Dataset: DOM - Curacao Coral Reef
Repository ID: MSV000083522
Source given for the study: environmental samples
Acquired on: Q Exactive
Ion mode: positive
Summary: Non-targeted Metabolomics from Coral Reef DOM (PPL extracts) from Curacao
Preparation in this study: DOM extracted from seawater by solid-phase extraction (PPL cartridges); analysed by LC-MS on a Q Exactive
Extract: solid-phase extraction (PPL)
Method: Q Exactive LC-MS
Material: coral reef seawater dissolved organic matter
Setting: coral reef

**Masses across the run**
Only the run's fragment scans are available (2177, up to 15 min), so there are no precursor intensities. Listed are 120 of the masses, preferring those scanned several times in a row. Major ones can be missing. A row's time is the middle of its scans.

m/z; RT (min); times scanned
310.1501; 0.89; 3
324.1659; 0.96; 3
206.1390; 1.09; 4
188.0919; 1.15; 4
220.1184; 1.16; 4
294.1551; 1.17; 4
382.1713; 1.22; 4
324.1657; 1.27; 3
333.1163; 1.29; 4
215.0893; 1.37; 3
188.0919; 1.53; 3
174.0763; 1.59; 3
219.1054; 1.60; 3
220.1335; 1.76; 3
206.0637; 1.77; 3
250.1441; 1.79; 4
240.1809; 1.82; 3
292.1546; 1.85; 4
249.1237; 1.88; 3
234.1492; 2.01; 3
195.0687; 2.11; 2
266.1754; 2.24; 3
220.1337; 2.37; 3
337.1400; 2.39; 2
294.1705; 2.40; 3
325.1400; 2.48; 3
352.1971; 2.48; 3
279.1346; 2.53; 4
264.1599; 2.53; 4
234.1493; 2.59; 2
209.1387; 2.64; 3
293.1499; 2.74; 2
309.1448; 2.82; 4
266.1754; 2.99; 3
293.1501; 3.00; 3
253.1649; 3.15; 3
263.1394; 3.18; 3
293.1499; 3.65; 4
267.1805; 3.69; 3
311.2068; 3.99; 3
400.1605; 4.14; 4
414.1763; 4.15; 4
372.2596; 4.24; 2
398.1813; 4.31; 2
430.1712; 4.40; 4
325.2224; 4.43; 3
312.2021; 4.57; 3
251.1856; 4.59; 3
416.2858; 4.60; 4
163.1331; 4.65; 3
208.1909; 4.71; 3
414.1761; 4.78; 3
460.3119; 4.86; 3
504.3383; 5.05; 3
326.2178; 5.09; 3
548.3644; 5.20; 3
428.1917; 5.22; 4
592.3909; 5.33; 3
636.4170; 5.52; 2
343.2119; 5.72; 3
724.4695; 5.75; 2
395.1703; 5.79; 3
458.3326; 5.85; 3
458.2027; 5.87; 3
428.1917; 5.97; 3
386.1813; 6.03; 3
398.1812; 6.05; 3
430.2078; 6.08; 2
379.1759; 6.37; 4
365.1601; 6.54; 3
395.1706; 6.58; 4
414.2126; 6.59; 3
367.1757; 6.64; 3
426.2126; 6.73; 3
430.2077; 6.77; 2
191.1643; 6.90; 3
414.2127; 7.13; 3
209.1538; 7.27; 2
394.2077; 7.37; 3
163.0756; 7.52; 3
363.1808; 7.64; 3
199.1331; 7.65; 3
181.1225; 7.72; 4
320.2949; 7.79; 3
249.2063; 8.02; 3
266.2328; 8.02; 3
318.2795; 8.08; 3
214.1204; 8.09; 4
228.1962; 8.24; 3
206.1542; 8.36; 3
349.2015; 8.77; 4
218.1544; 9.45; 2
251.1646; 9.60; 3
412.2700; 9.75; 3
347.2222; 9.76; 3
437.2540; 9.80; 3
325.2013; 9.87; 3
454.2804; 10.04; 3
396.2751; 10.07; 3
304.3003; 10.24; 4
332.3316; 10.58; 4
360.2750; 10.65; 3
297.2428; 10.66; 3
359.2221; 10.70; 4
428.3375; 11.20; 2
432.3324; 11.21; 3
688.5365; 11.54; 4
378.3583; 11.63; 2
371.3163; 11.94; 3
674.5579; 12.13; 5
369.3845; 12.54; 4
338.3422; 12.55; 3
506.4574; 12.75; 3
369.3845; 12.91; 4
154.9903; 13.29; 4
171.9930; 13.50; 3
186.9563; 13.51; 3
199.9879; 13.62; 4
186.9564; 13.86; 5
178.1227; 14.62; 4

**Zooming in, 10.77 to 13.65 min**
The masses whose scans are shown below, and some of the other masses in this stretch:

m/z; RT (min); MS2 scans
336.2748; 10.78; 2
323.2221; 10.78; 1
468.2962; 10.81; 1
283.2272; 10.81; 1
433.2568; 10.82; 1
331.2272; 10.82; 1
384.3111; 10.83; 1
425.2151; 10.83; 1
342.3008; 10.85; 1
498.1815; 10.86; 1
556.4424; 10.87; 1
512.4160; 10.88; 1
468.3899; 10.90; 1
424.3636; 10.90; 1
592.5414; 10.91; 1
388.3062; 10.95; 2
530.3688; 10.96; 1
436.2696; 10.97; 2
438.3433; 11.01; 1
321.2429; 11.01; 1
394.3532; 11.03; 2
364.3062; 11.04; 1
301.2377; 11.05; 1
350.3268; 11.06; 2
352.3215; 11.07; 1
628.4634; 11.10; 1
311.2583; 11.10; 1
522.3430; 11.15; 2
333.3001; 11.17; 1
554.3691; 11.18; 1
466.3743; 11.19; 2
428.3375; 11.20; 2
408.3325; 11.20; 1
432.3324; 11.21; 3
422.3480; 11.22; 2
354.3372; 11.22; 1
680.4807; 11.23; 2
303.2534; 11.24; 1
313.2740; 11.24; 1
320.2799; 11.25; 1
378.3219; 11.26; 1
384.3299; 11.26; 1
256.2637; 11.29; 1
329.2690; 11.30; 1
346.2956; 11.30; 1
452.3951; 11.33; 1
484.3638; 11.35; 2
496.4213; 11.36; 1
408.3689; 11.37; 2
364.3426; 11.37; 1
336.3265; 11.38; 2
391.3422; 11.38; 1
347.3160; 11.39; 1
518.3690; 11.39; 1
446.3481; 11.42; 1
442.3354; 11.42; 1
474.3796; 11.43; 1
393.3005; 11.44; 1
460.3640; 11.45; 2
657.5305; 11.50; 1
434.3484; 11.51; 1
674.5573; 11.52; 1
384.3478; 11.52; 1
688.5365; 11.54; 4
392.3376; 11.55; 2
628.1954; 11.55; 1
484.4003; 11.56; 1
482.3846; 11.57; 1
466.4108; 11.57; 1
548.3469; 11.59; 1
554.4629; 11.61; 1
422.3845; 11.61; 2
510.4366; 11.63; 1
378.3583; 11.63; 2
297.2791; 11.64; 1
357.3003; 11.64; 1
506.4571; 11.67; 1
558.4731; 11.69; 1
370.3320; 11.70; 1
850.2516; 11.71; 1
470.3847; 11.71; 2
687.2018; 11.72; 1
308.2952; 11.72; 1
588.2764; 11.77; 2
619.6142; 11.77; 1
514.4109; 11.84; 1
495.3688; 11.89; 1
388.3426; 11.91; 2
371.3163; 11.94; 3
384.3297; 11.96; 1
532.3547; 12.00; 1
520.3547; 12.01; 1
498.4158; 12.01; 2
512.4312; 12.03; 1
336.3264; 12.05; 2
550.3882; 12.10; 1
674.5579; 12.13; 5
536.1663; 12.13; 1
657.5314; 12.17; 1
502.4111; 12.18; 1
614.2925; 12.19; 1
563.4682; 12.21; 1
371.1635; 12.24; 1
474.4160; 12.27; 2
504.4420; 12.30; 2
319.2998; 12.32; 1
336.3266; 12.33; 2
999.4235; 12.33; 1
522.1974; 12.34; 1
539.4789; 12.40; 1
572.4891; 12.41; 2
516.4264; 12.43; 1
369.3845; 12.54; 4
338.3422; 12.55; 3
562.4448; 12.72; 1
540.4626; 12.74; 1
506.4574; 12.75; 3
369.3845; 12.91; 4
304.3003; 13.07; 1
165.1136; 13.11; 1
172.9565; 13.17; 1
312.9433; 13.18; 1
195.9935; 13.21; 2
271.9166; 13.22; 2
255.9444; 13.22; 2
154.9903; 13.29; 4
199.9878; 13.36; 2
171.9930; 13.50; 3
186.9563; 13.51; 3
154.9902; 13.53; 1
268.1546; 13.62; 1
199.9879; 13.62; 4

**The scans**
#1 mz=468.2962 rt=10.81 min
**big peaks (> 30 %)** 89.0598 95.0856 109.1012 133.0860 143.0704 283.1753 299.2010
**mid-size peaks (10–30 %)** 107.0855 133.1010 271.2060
Likely formula C25H38O7 ([M+NH4]+, ion C25H42NO7+). Confidence 0.96.
Peak assignments: 95.0856 C7H11+; 107.0855 C8H11+; 109.1012 C8H13+; 133.1010 C10H13+; 143.0704 C7H11O3+; 271.2060 C19H27O+; 283.1753 C12H27O7+

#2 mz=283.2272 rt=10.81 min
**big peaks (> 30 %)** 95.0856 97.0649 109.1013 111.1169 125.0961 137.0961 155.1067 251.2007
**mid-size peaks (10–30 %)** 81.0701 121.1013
A weak lead: FA 16:2;O methyl ester, C17H30O3, [M+H]+. Confidence 0.79.
Peak assignments: 81.0701 C6H9+; 95.0856 C7H11+; 97.0649 C6H9O+; 109.1013 C8H13+; 111.1169 C8H15+; 121.1013 C9H13+; 125.0961 C8H13O+; 137.0961 C9H13O+; 155.1067 C9H15O2+; 251.2007 C16H27O2+

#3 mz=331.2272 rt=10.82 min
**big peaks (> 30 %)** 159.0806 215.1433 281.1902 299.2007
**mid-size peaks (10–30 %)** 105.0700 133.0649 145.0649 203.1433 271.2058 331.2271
[M+H]+ of C21H30O3; a weak lead is CCCCCC=CC=C1C=CC(=O)C1CC=CCCCC(=O)OC or something close to it. Confidence 0.51.
Candidates for C21H30O3 [M+H]+, with the chance of each: CCCCCC=CC=C1C=CC(=O)C1CC=CCCCC(=O)OC, p=13%; not listed, p=87%
Peak assignments: 105.0700 C8H9+; 133.0649 C9H9O+; 145.0649 C10H9O+; 159.0806 C11H11O+; 203.1433 C14H19O+; 215.1433 C15H19O+; 271.2058 C19H27O+; 281.1902 C20H25O+; 299.2007 C20H27O2+; 331.2271 precursor

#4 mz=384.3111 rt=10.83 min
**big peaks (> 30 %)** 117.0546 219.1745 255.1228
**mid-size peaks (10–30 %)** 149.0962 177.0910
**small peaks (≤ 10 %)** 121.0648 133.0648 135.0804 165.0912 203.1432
Ion formula probably C22H42NO4+. This ion alone may not settle the call. Some main peaks are unassigned, so the spectrum may be mixed.

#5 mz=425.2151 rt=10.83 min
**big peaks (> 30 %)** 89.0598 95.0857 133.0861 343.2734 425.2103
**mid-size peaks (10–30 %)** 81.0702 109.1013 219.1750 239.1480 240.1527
Fragments with one fitting formula: 133.0861 C6H13O3+, 109.1013 C8H13+, 95.0857 C7H11+, 89.0598 C4H9O2+, 81.0702 C6H9+.

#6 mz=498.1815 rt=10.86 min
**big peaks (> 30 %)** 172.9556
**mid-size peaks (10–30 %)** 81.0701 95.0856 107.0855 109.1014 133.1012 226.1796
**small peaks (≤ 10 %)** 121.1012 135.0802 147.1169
Ion formula probably C25H34Cl2NO5+. Confidence 0.56.
Peak assignments: 81.0701 C6H9+; 95.0856 C7H11+; 107.0855 C8H11+; 109.1014 C8H13+; 121.1012 C9H13+; 133.1012 C10H13+; 135.0802 C9H11O+; 147.1169 C11H15+; 172.9556 C7H3Cl2O+; 226.1796 C13H24NO2+

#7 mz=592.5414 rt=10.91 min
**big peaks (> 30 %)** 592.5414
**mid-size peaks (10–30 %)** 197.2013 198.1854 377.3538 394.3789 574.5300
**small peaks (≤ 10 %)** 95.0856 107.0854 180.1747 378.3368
Tentatively 1,14,27-triazacyclononatriacontane-2,15,28-trione, O=C1CCCCCCCCCCCNC(=O)CCCCCCCCCCCNC(=O)CCCCCCCCCCCN1 (C36H69N3O3, [M+H]+). Confidence 0.51.
Candidates for C36H69N3O3 [M+H]+, with the chance of each: 1,14,27-triazacyclononatriacontane-2,15,28-trione, O=C1CCCCCCCCCCCNC(=O)CCCCCCCCCCCNC(=O)CCCCCCCCCCCN1, p=51%; not listed, p=49%
Peak assignments: 95.0856 C7H11+; 107.0854 C8H11+; 180.1747 C12H22N+; 197.2013 C12H25N2+; 198.1854 C12H24NO+; 377.3538 C24H45N2O+; 378.3368 C24H44NO2+; 394.3789 C24H48N3O+; 574.5300 C36H68N3O2+; 592.5414 precursor

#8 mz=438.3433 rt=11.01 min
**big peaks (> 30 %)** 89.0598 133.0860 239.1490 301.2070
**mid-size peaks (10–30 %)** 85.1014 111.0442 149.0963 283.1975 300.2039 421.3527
Likely formula C22H44O7 ([M+NH4]+, ion C22H48NO7+). A better scan would help confirm this. Confidence 0.91.
Candidates for C22H44O7 [M+NH4]+, with the chance of each: CCCCCCCCCCCOCCOCCOCCOCCOCC(=O)OC (in silico), p=16%; not listed, p=84%
Peak assignments: 85.1014 C6H13+; 89.0598 C4H9O2+; 111.0442 C6H7O2+; 133.0860 C6H13O3+; 149.0963 C10H13O+; 239.1490 C10H23O6+

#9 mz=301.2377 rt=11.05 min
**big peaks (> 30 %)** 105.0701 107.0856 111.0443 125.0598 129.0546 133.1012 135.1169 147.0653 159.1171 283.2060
Ion formula probably C17H33O4+. Confidence 0.80.
Peak assignments: 105.0701 C8H9+; 107.0856 C8H11+; 111.0443 C6H7O2+; 125.0598 C7H9O2+; 129.0546 C6H9O3+; 133.1012 C10H13+; 135.1169 C10H15+; 147.0653 C6H11O4+; 159.1171 C12H15+

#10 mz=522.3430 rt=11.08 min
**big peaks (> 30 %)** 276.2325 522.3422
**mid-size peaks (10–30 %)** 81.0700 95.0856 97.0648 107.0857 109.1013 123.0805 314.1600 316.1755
[M+H-H2O]+ of C29H49NO8; a weak lead is Methyl tumonoate B, CCCCCCCC=C(C)C(O)C(C)C(=O)N1CCCC1C(=O)OC(C(=O)OC(C)C(=O)OC)C(C)CC or something close to it. Confidence 0.51. Likely class: Peptidomimetics.
Candidates for C29H49NO8 [M+H-H2O]+, with the chance of each: Methyl tumonoate B, CCCCCCCC=C(C)C(O)C(C)C(=O)N1CCCC1C(=O)OC(C(=O)OC(C)C(=O)OC)C(C)CC, p=27%; not listed, p=73%
Peak assignments: 81.0700 C6H9+; 95.0856 C7H11+; 97.0648 C6H9O+; 107.0857 C8H11+; 109.1013 C8H13+; 123.0805 C8H11O+; 276.2325 C18H30NO+; 314.1600 C15H24NO6+; 316.1755 C15H26NO6+; 522.3422 precursor

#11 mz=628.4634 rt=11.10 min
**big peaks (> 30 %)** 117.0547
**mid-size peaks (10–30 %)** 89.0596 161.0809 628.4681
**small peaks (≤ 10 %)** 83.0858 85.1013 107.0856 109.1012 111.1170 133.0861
[M+NH4]+ of C31H62O11; a weak lead is CCCCCCCCCCCCOCCOCCOCCOCCOCCOCCOCCOCCOCC(=O)OC or something close to it. Confidence 0.54. Likely class: Carboxylic acids and derivatives.
Peak assignments: 83.0858 C6H11+; 85.1013 C6H13+; 89.0596 C4H9O2+; 107.0856 C8H11+; 109.1012 C8H13+; 111.1170 C8H15+; 117.0547 C5H9O3+; 133.0861 C6H13O3+; 161.0809 C7H13O4+; 628.4681 precursor

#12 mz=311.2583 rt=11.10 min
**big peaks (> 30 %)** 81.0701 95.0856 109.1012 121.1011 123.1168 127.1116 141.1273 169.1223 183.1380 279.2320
Likely the lipid FA 18:2;O methyl ester (C19H34O3, [M+H]+). Confidence 0.80.
Peak assignments: 81.0701 C6H9+; 95.0856 C7H11+; 109.1012 C8H13+; 121.1011 C9H13+; 123.1168 C9H15+; 127.1116 C8H15O+; 141.1273 C9H17O+; 169.1223 C10H17O2+; 183.1380 C11H19O2+; 279.2320 C18H31O2+

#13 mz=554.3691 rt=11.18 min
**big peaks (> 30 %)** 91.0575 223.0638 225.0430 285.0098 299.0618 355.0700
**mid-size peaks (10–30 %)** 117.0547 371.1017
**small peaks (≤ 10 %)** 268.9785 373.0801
Reads as siloxane background ion. Confidence 0.95.

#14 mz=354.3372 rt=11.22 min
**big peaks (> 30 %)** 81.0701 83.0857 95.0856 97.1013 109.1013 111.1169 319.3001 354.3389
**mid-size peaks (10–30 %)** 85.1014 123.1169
The ion is C22H44NO2+. Confidence 0.96.
Peak assignments: 81.0701 C6H9+; 83.0857 C6H11+; 85.1014 C6H13+; 95.0856 C7H11+; 97.1013 C7H13+; 109.1013 C8H13+; 111.1169 C8H15+; 123.1169 C9H15+; 319.3001 C22H39O+; 354.3389 precursor

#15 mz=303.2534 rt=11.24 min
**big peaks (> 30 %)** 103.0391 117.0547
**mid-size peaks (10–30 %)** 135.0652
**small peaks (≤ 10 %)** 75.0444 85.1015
Likely formula C17H34O4 ([M+H]+, ion C17H35O4+). Confidence 0.98.
Peak assignments: 85.1015 C6H13+; 103.0391 C4H7O3+; 117.0547 C5H9O3+; 135.0652 C5H11O4+

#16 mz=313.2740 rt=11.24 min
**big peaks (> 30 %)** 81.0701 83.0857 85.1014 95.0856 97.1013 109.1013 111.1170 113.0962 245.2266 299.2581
The ion is C19H37O3+. Confidence 0.99. Likely class: Fatty Acyls.
Peak assignments: 81.0701 C6H9+; 83.0857 C6H11+; 85.1014 C6H13+; 95.0856 C7H11+; 97.1013 C7H13+; 109.1013 C8H13+; 111.1170 C8H15+; 113.0962 C7H13O+; 245.2266 C18H29+; 299.2581 C18H35O3+

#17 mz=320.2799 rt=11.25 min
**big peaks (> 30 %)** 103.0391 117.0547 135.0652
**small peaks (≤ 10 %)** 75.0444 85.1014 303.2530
Comes out with scan 15, and the two masses fit one molecule, C17H34O4, as [M+H]+ there and [M+NH4]+ here. [M+NH4]+ of C17H34O4; a weak lead is methyl 2-(2-dodecoxyethoxy)acetate, CCCCCCCCCCCCOCCOCC(=O)OC or something close to it. Confidence 0.50.
Candidates for C17H34O4 [M+NH4]+, with the chance of each: methyl 2-(2-dodecoxyethoxy)acetate, CCCCCCCCCCCCOCCOCC(=O)OC, p=42%; not listed, p=58%
Peak assignments: 85.1014 C6H13+; 103.0391 C4H7O3+; 117.0547 C5H9O3+; 135.0652 C5H11O4+; 303.2530 C17H35O4+

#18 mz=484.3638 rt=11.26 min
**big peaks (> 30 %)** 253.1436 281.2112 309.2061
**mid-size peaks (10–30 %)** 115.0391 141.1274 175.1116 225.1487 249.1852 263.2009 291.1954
Likely formula C27H46O6 ([M+NH4]+, ion C27H50NO6+). Confidence 0.96.
Peak assignments: 115.0391 C5H7O3+; 141.1274 C9H17O+; 175.1116 C12H15O+; 225.1487 C13H21O3+; 249.1852 C16H25O2+; 253.1436 C14H21O4+; 263.2009 C17H27O2+; 281.2112 C17H29O3+; 309.2061 C18H29O4+

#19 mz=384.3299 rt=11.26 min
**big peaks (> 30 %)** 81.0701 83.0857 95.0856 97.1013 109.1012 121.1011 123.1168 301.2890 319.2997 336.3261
Likely formula C23H45NOS ([M+H]+, ion C23H46NOS+). Confidence 0.85.
Peak assignments: 81.0701 C6H9+; 83.0857 C6H11+; 95.0856 C7H11+; 97.1013 C7H13+; 109.1012 C8H13+; 121.1011 C9H13+; 123.1168 C9H15+; 301.2890 C22H37+; 319.2997 C22H39O+; 336.3261 C22H42NO+

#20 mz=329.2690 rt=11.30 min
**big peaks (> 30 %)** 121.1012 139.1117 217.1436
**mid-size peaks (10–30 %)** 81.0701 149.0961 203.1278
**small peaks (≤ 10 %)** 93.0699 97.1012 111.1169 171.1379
[M+H]+ of C19H36O4; a weak lead is 10-O-hexyl 1-O-propyl decanedioate, CCCCCCOC(=O)CCCCCCCCC(=O)OCCC or something close to it. Confidence 0.51. Likely class: Fatty Acyls.
Peak assignments: 81.0701 C6H9+; 93.0699 C7H9+; 97.1012 C7H13+; 111.1169 C8H15+; 121.1012 C9H13+; 139.1117 C9H15O+; 149.0961 C10H13O+; 171.1379 C10H19O2+; 203.1278 C10H19O4+; 217.1436 C11H21O4+

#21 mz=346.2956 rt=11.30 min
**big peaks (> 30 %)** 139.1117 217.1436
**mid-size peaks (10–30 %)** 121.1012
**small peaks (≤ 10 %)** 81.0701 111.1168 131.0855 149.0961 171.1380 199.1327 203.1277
Appears at about the same time as scan 20, and the two masses fit one molecule, C19H36O4, as [M+H]+ there and [M+NH4]+ here. The ion is then C19H40NO4+.
Peak assignments: 81.0701 C6H9+; 121.1012 C9H13+; 139.1117 C9H15O+; 149.0961 C10H13O+; 203.1277 C10H19O4+; 217.1436 C11H21O4+

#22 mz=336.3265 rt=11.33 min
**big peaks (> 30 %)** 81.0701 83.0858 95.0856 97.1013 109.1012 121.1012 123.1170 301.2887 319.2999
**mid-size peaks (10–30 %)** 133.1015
The ion is C22H42NO+. Confidence 0.99.
Peak assignments: 81.0701 C6H9+; 83.0858 C6H11+; 95.0856 C7H11+; 97.1013 C7H13+; 109.1012 C8H13+; 121.1012 C9H13+; 123.1170 C9H15+; 133.1015 C10H13+; 301.2887 C22H37+; 319.2999 C22H39O+

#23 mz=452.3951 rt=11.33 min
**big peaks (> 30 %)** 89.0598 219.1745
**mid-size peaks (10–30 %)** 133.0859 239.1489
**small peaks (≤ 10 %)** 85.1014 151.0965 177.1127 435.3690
Likely formula C24H50O6 ([M+NH4]+, ion C24H54NO6+). Confidence 0.95. Likely class: Organooxygen compounds.
Candidates for C24H50O6 [M+NH4]+, with the chance of each: CCCCCCCCCCCCCCOCCOCCOCCOCCOCCO, p=29%; not listed, p=71%
Peak assignments: 85.1014 C6H13+; 219.1745 C15H23O+; 239.1489 C10H23O6+

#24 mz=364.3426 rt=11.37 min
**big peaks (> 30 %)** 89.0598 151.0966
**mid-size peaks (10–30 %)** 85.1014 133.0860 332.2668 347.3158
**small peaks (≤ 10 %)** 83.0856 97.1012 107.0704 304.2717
[M+NH4]+ of C20H42O4; a weak lead is 2-[2-(2-tetradecoxyethoxy)ethoxy]ethanol, CCCCCCCCCCCCCCOCCOCCOCCO or something close to it. Confidence 0.61. Likely class: Organooxygen compounds.
Peak assignments: 85.1014 C6H13+; 107.0704 C4H11O3+; 151.0966 C6H15O4+; 347.3158 C20H43O4+

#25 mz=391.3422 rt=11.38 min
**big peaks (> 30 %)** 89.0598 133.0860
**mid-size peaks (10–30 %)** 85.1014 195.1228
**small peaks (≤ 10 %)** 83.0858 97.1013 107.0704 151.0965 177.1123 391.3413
The ion is C22H47O5+. Confidence 1.00. Likely class: Organooxygen compounds.
Peak assignments: 85.1014 C6H13+; 97.1013 C7H13+; 107.0704 C4H11O3+; 151.0965 C6H15O4+; 195.1228 C8H19O5+; 391.3413 precursor

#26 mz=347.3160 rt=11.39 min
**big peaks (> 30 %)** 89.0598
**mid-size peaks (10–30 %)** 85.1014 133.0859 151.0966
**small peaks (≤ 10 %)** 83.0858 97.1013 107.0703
Elutes with scan 24, and the two masses fit one molecule, C20H42O4, as [M+NH4]+ there and [M+H]+ here. That would make the ion C20H43O4+.
Peak assignments: 85.1014 C6H13+; 107.0703 C4H11O3+; 151.0966 C6H15O4+

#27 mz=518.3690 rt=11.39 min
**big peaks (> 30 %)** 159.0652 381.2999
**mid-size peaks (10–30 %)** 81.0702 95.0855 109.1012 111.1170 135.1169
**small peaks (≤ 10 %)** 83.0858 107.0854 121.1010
Ion formula probably C27H52NO8+. Confidence 0.57.
Candidates for C27H48O8 [M+NH4]+, with the chance of each: 2,3-diacetyloxypropyl 12-acetyloxyoctadecanoate, CCCCCCC(CCCCCCCCCCC(=O)OCC(COC(C)=O)OC(C)=O)OC(C)=O, p=13%; 2,3-diacetyloxypropyl 9-acetyloxyoctadecanoate, CCCCCCCCCC(CCCCCCCC(=O)OCC(COC(C)=O)OC(C)=O)OC(C)=O, p=7%; 1,3-diacetyloxypropan-2-yl 10-acetyloxyoctadecanoate, CCCCCCCCC(CCCCCCCCC(=O)OC(COC(C)=O)COC(C)=O)OC(C)=O, p=5%; 2,3-diacetyloxypropyl 10-acetyloxyoctadecanoate, CCCCCCCCC(CCCCCCCCC(=O)OCC(COC(C)=O)OC(C)=O)OC(C)=O, p=4%; 1,3-diacetyloxypropan-2-yl 9-acetyloxyoctadecanoate, CCCCCCCCCC(CCCCCCCC(=O)OC(COC(C)=O)COC(C)=O)OC(C)=O, p=3%; not listed, p=68%
Peak assignments: 81.0702 C6H9+; 83.0858 C6H11+; 95.0855 C7H11+; 107.0854 C8H11+; 109.1012 C8H13+; 111.1170 C8H15+; 121.1010 C9H13+; 135.1169 C10H15+; 159.0652 C7H11O4+; 381.2999 C23H41O4+

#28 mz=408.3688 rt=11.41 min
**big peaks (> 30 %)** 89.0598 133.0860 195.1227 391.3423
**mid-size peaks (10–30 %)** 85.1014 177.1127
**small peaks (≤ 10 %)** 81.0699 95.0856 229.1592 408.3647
[M+NH4]+ of C22H46O5; a weak lead is 2-[2-[2-(2-tetradecoxyethoxy)ethoxy]ethoxy]ethanol, CCCCCCCCCCCCCCOCCOCCOCCOCCO or something close to it. Confidence 0.68. Likely class: Organooxygen compounds.
Peak assignments: 81.0699 C6H9+; 85.1014 C6H13+; 95.0856 C7H11+; 195.1227 C8H19O5+; 391.3423 C22H47O5+; 408.3647 precursor

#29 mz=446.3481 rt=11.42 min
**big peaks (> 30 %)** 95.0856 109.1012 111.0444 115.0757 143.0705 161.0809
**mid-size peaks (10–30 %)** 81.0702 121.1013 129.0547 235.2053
Likely formula C24H44O6 ([M+NH4]+, ion C24H48NO6+). Confidence 0.96.
Peak assignments: 81.0702 C6H9+; 95.0856 C7H11+; 109.1012 C8H13+; 111.0444 C6H7O2+; 115.0757 C6H11O2+; 121.1013 C9H13+; 129.0547 C6H9O3+; 143.0705 C7H11O3+; 161.0809 C7H13O4+; 235.2053 C16H27O+

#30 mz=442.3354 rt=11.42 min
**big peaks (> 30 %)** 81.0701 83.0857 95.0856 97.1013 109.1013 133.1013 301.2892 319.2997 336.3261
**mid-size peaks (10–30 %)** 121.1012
Formula only (level 4): C25H47NO3S, [M+H]+.
Peak assignments: 81.0701 C6H9+; 83.0857 C6H11+; 95.0856 C7H11+; 97.1013 C7H13+; 109.1013 C8H13+; 121.1012 C9H13+; 133.1013 C10H13+; 301.2892 C22H37+; 319.2997 C22H39O+; 336.3261 C22H42NO+

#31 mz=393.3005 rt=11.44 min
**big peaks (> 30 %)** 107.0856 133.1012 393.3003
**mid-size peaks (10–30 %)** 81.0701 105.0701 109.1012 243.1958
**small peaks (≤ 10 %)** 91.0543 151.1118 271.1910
The ion is C24H41O4+. Confidence 0.99.
Peak assignments: 81.0701 C6H9+; 91.0543 C7H7+; 105.0701 C8H9+; 107.0856 C8H11+; 109.1012 C8H13+; 133.1012 C10H13+; 151.1118 C10H15O+; 243.1958 C14H27O3+; 271.1910 C15H27O4+; 393.3003 precursor

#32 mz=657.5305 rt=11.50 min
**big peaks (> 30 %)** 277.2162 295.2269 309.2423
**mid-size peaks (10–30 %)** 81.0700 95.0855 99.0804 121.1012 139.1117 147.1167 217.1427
Ion formula probably C38H73O8+. Confidence 0.57.
Peak assignments: 81.0700 C6H9+; 95.0855 C7H11+; 99.0804 C6H11O+; 121.1012 C9H13+; 139.1117 C9H15O+; 147.1167 C11H15+; 217.1427 C11H21O4+; 277.2162 C18H29O2+; 295.2269 C18H31O3+; 309.2423 C19H33O3+

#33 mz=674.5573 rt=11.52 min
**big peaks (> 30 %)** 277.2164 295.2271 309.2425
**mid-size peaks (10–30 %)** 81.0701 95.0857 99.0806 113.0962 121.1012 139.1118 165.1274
The ion is C38H76NO8+. Confidence 0.97.
Peak assignments: 81.0701 C6H9+; 95.0857 C7H11+; 99.0806 C6H11O+; 113.0962 C7H13O+; 121.1012 C9H13+; 139.1118 C9H15O+; 165.1274 C11H17O+; 277.2164 C18H29O2+; 295.2271 C18H31O3+; 309.2425 C19H33O3+

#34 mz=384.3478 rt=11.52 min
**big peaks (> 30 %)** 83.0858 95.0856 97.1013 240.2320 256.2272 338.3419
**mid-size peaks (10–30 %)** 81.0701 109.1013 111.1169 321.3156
Likely formula C23H45NO3 ([M+H]+, ion C23H46NO3+). Confidence 0.95.
Candidates for C23H45NO3 [M+H]+, with the chance of each: 23-amino-23-oxotricosanoic acid, NC(=O)CCCCCCCCCCCCCCCCCCCCCC(=O)O, p=14%; not listed, p=86%
Peak assignments: 81.0701 C6H9+; 83.0858 C6H11+; 95.0856 C7H11+; 97.1013 C7H13+; 109.1013 C8H13+; 111.1169 C8H15+; 240.2320 C15H30NO+; 256.2272 C15H30NO2+; 321.3156 C22H41O+; 338.3419 C22H44NO+

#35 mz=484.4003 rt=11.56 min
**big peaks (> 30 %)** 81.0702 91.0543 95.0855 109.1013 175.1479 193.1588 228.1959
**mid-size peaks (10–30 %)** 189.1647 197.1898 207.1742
Ion formula probably C28H54NO5+. Confidence 0.88.
Peak assignments: 81.0702 C6H9+; 91.0543 C7H7+; 95.0855 C7H11+; 109.1013 C8H13+; 175.1479 C13H19+; 189.1647 C14H21+; 193.1588 C13H21O+; 197.1898 C13H25O+; 207.1742 C14H23O+; 228.1959 C13H26NO2+

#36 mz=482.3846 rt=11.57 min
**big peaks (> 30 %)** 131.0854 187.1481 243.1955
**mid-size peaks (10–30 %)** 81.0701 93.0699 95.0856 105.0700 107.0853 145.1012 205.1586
The ion is C28H52NO5+. Confidence 0.99.
Peak assignments: 81.0701 C6H9+; 93.0699 C7H9+; 95.0856 C7H11+; 105.0700 C8H9+; 107.0853 C8H11+; 131.0854 C10H11+; 145.1012 C11H13+; 187.1481 C14H19+; 205.1586 C14H21O+; 243.1955 C14H27O3+

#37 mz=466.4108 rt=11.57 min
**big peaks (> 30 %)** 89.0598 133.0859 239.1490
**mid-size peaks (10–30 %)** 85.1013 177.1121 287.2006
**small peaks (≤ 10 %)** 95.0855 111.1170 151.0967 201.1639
Likely formula C25H52O6 ([M+NH4]+, ion C25H56NO6+). Confidence 0.93. Likely class: Organooxygen compounds.
Candidates for C25H52O6 [M+NH4]+, with the chance of each: CCCCCCCCCCCCCCCOCCOCCOCCOCCOCCO, p=53%; not listed, p=47%
Peak assignments: 85.1013 C6H13+; 95.0855 C7H11+; 111.1170 C8H15+; 151.0967 C6H15O4+; 201.1639 C15H21+; 239.1490 C10H23O6+

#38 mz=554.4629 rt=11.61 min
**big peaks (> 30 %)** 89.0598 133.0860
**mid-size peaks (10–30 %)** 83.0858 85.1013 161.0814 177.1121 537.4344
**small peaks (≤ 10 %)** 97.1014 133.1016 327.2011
Likely formula C29H60O8 ([M+NH4]+, ion C29H64NO8+). Confidence 0.93. Likely class: Organooxygen compounds.
Candidates for C29H60O8 [M+NH4]+, with the chance of each: CCCCCCCCCCCCCCCOCCOCCOCCOCCOCCOCCOCCO, p=48%; not listed, p=52%
Peak assignments: 83.0858 C6H11+; 85.1013 C6H13+; 97.1014 C7H13+; 133.1016 C10H13+; 161.0814 C7H13O4+; 327.2011 C14H31O8+

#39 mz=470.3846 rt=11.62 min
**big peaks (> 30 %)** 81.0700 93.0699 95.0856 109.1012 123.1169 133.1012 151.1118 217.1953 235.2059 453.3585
Likely formula C27H48O5 ([M+NH4]+, ion C27H52NO5+). Confidence 0.99. Likely class: Fatty Acyls.
Peak assignments: 81.0700 C6H9+; 93.0699 C7H9+; 95.0856 C7H11+; 109.1012 C8H13+; 123.1169 C9H15+; 133.1012 C10H13+; 151.1118 C10H15O+; 217.1953 C16H25+; 235.2059 C16H27O+; 453.3585 C27H49O5+

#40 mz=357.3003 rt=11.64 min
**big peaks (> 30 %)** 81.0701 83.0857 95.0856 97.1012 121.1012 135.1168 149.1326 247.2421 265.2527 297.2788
Likely formula C21H40O4 ([M+H]+, ion C21H41O4+). Confidence 0.95. Likely class: Glycerolipids.
Peak assignments: 81.0701 C6H9+; 83.0857 C6H11+; 95.0856 C7H11+; 97.1012 C7H13+; 121.1012 C9H13+; 135.1168 C10H15+; 149.1326 C11H17+; 247.2421 C18H31+; 265.2527 C18H33O+; 297.2788 C19H37O2+

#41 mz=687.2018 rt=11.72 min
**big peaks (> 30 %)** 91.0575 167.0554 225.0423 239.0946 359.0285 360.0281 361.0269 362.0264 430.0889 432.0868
No annotation.

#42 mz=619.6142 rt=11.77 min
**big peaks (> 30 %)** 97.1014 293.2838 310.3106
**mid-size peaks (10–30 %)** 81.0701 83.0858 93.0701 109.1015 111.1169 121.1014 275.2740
Ion formula probably C40H79N2O2+. Confidence 0.80. Likely class: Fatty Acyls.
Peak assignments: 81.0701 C6H9+; 83.0858 C6H11+; 93.0701 C7H9+; 97.1014 C7H13+; 109.1015 C8H13+; 111.1169 C8H15+; 121.1014 C9H13+; 275.2740 C20H35+; 293.2838 C20H37O+; 310.3106 C20H40NO+

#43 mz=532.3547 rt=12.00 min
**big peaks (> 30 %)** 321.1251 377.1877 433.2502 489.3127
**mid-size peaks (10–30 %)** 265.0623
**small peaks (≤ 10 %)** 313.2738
Tentative formulas, best first: C31H51NO4P+, score 0.12.

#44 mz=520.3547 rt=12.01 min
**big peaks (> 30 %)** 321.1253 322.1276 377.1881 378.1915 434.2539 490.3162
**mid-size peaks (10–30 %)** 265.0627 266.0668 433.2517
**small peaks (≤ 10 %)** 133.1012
Fragments with one fitting formula: 133.1012 C10H13+.

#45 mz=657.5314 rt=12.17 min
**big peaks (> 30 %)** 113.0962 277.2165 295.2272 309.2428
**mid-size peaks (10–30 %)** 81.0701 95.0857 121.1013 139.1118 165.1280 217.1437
Ion formula probably C38H73O8+. Confidence 0.57.
Peak assignments: 81.0701 C6H9+; 95.0857 C7H11+; 113.0962 C7H13O+; 121.1013 C9H13+; 139.1118 C9H15O+; 165.1280 C11H17O+; 217.1437 C11H21O4+; 277.2165 C18H29O2+; 295.2272 C18H31O3+; 309.2428 C19H33O3+

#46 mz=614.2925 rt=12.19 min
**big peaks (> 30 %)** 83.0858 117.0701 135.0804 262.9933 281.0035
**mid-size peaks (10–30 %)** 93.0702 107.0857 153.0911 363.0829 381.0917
Tentative formulas, best first: C28H44N3O12+, score 0.54. If C28H44N3O12+: fragment formulas: 153.0911 C9H13O2+, 135.0804 C9H11O+, 117.0701 C9H9+, 107.0857 C8H11+, 93.0702 C7H9+, 83.0858 C6H11+.

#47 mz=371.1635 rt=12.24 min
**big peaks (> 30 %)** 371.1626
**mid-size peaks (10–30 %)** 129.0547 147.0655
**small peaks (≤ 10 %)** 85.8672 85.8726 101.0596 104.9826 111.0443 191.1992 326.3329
Fragments with one fitting formula: 147.0655 C6H11O4+, 129.0547 C6H9O3+, 111.0443 C6H7O2+, 101.0596 C5H9O2+. Tentative formulas, best first: C17H27N2O5S+, score 0.30.

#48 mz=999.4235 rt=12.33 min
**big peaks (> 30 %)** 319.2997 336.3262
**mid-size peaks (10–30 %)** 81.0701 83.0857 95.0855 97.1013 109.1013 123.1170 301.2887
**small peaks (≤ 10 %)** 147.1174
Fragments with one fitting formula: 123.1170 C9H15+, 109.1013 C8H13+, 97.1013 C7H13+, 95.0855 C7H11+, 83.0857 C6H11+, 81.0701 C6H9+.

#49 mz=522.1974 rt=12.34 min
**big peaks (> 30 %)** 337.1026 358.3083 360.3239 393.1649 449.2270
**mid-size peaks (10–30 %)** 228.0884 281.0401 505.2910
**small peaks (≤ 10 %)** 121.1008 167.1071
Fragments with one fitting formula: 167.1071 C10H15O2+, 121.1008 C9H13+.

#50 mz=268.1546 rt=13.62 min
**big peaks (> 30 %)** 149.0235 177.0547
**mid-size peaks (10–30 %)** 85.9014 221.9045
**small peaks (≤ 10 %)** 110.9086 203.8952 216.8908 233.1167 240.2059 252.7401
Likely formula C14H18O4 ([M+NH4]+, ion C14H22NO4+). Some main peaks are unassigned, so the spectrum may be mixed.

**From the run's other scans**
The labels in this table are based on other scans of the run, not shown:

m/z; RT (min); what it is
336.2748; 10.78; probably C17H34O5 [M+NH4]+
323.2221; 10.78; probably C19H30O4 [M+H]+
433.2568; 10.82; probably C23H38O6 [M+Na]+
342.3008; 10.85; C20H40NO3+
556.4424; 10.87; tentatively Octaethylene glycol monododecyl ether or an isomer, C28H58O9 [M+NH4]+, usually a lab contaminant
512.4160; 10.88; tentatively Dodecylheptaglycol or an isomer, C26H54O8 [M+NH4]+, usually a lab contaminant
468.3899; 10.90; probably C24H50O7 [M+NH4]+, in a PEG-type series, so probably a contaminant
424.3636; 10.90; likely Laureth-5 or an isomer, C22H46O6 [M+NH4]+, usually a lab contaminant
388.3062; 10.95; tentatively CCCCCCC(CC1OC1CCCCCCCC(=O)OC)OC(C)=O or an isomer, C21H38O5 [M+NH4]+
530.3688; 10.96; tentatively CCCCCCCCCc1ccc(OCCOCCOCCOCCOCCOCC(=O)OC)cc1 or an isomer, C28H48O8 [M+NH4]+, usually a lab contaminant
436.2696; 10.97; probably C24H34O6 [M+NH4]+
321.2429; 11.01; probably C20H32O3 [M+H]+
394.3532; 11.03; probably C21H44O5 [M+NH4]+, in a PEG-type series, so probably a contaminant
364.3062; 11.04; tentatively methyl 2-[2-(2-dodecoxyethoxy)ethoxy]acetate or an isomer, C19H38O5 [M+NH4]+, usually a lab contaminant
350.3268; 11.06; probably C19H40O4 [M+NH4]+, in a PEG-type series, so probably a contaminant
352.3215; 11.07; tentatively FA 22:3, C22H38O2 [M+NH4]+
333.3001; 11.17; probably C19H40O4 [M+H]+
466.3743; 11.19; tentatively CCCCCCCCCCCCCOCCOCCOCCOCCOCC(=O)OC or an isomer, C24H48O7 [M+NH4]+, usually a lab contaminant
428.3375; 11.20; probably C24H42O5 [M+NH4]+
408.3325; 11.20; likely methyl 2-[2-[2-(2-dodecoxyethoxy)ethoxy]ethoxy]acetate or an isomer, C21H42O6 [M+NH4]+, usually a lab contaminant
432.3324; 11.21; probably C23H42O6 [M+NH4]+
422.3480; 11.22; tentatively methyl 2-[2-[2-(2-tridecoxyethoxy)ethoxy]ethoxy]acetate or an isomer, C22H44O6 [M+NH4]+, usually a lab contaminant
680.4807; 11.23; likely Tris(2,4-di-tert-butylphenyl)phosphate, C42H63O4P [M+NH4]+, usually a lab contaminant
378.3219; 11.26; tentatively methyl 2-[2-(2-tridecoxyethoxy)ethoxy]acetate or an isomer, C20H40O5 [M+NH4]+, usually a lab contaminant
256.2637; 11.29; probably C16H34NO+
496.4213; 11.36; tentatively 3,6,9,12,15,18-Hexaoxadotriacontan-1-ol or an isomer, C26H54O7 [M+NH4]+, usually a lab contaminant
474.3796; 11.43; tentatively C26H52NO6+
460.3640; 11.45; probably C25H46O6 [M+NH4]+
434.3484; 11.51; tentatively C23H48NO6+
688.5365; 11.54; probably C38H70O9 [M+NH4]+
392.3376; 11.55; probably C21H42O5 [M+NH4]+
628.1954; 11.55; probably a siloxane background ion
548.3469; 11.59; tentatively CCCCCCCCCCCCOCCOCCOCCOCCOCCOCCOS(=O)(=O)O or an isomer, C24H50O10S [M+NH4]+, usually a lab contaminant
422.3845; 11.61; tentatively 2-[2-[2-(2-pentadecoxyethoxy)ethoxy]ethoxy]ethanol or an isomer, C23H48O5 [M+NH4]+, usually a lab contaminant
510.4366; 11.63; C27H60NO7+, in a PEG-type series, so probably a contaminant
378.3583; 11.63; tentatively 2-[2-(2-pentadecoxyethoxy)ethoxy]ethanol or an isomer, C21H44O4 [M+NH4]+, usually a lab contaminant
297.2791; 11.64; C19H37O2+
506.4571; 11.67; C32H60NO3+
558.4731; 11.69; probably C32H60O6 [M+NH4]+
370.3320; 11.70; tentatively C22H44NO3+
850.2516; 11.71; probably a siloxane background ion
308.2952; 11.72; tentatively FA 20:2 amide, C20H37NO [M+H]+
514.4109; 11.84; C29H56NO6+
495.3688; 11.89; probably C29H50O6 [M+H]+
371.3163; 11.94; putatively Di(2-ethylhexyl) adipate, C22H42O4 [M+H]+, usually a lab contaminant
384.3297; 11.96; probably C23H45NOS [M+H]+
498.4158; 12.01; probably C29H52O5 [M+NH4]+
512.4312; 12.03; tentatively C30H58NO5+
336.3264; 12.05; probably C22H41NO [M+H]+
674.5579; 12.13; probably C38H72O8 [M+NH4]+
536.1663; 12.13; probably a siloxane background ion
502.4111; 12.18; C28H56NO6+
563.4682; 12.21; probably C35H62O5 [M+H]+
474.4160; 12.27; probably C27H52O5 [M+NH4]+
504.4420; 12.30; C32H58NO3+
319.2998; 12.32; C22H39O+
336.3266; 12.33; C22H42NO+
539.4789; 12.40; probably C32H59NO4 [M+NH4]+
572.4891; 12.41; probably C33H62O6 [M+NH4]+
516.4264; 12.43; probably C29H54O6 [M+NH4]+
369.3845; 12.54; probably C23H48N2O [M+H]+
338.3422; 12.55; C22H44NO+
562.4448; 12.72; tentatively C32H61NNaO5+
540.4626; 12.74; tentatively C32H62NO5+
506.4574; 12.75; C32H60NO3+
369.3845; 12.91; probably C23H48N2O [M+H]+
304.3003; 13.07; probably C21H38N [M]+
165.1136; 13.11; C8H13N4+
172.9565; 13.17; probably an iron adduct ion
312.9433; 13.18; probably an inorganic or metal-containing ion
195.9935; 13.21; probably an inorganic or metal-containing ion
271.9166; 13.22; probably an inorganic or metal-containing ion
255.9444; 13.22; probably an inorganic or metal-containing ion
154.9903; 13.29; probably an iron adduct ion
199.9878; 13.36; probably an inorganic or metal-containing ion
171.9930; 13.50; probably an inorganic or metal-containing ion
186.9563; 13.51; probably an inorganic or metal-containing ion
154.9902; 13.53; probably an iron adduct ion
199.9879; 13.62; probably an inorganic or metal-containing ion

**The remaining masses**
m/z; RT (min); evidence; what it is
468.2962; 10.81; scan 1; probably C25H38O7 [M+NH4]+
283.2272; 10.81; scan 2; tentatively FA 16:2;O methyl ester, C17H30O3 [M+H]+
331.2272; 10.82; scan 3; tentatively CCCCCC=CC=C1C=CC(=O)C1CC=CCCCC(=O)OC or an isomer, C21H30O3 [M+H]+
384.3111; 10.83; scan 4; tentatively C22H42NO4+ (the spectrum may be mixed)
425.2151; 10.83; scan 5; unknown
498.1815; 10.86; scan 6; tentatively C25H34Cl2NO5+
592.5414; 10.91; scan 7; tentatively 1,14,27-triazacyclononatriacontane-2,15,28-trione, C36H69N3O3 [M+H]+, usually a lab contaminant
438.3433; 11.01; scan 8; probably C22H44O7 [M+NH4]+
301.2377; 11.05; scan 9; tentatively C17H33O4+
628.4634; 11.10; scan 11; tentatively CCCCCCCCCCCCOCCOCCOCCOCCOCCOCCOCCOCCOCC(=O)OC or an isomer, C31H62O11 [M+NH4]+, usually a lab contaminant
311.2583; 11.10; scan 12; likely FA 18:2;O methyl ester, C19H34O3 [M+H]+
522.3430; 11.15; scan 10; tentatively Methyl tumonoate B or an isomer, C29H49NO8 [M+H-H2O]+
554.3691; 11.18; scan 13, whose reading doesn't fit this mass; unknown
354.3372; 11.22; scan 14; C22H44NO2+
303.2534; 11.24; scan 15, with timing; probably [M+H]+ of the molecule that gives 320.2799 (tentatively methyl 2-(2-dodecoxyethoxy)acetate or an isomer), usually a lab contaminant
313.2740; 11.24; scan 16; C19H37O3+
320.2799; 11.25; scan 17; tentatively methyl 2-(2-dodecoxyethoxy)acetate or an isomer, C17H34O4 [M+NH4]+, usually a lab contaminant
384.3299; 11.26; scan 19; probably C23H45NOS [M+H]+
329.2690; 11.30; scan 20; tentatively 10-O-hexyl 1-O-propyl decanedioate or an isomer, C19H36O4 [M+H]+
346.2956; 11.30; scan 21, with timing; probably [M+NH4]+ of the molecule that gives 329.2690 (tentatively 10-O-hexyl 1-O-propyl decanedioate or an isomer)
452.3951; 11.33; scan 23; probably C24H50O6 [M+NH4]+, in a PEG-type series, so probably a contaminant
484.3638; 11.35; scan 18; probably C27H46O6 [M+NH4]+
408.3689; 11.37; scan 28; tentatively 2-[2-[2-(2-tetradecoxyethoxy)ethoxy]ethoxy]ethanol or an isomer, C22H46O5 [M+NH4]+, usually a lab contaminant
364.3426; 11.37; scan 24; tentatively 2-[2-(2-tetradecoxyethoxy)ethoxy]ethanol or an isomer, C20H42O4 [M+NH4]+, usually a lab contaminant
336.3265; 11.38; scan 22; C22H42NO+
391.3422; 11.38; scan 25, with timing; probably [M+H]+ of the molecule that gives 408.3689 (C22H46O5), usually a lab contaminant
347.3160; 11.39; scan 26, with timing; probably [M+H]+ of the molecule that gives 364.3426 (tentatively 2-[2-(2-tetradecoxyethoxy)ethoxy]ethanol or an isomer), usually a lab contaminant
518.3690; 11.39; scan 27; tentatively C27H52NO8+
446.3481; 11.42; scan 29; probably C24H44O6 [M+NH4]+
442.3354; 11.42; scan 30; probably C25H47NO3S [M+H]+
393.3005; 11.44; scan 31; C24H41O4+
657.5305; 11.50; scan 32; tentatively C38H73O8+
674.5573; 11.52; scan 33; C38H76NO8+
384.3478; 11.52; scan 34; probably C23H45NO3 [M+H]+
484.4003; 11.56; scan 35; tentatively C28H54NO5+
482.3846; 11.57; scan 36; C28H52NO5+
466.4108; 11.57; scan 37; probably C25H52O6 [M+NH4]+, in a PEG-type series, so probably a contaminant
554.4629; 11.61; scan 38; probably C29H60O8 [M+NH4]+, in a PEG-type series, so probably a contaminant
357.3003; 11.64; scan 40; probably C21H40O4 [M+H]+
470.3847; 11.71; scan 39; probably C27H48O5 [M+NH4]+
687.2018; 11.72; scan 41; unknown
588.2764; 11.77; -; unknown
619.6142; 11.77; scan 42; tentatively C40H79N2O2+
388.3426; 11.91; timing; probably [M+NH4]+ of the molecule that gives 371.3163 (putatively Di(2-ethylhexyl) adipate), usually a lab contaminant
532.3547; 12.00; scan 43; unknown
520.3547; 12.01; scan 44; unknown
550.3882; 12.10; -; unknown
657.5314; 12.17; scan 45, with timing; probably [M+H]+ of the molecule that gives 674.5579 (C38H72O8)
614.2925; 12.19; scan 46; unknown
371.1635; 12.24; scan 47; unknown
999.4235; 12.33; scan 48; unknown
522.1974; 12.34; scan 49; unknown
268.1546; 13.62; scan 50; probably C14H18O4 [M+NH4]+ (the spectrum may be mixed)

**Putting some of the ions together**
- At 11.25 min, 2 masses probably come from one molecule, tentatively methyl 2-(2-dodecoxyethoxy)acetate or an isomer (C17H34O4), usually a lab contaminant: 320.2799 [M+NH4]+ and 303.2534 [M+H]+.
- At 11.30 min, 2 masses probably come from one molecule, tentatively 10-O-hexyl 1-O-propyl decanedioate or an isomer (C19H36O4): 329.2690 [M+H]+ and 346.2956 [M+NH4]+.
- At 11.37 min, 2 masses probably come from one molecule, tentatively 2-[2-[2-(2-tetradecoxyethoxy)ethoxy]ethoxy]ethanol or an isomer (C22H46O5), usually a lab contaminant: 408.3689 [M+NH4]+ and 391.3422 [M+H]+.
- At 11.37 min, 2 masses probably come from one molecule, tentatively 2-[2-(2-tetradecoxyethoxy)ethoxy]ethanol or an isomer (C20H42O4), usually a lab contaminant: 364.3426 [M+NH4]+ and 347.3160 [M+H]+.
- At 11.94 min, 2 masses probably come from one molecule, putatively Di(2-ethylhexyl) adipate (C22H42O4), usually a lab contaminant: 371.3163 [M+H]+ and 388.3426 [M+NH4]+.
- At 12.13 min, 2 masses probably come from one molecule, C38H72O8: 674.5579 [M+NH4]+ and 657.5314 [M+H]+.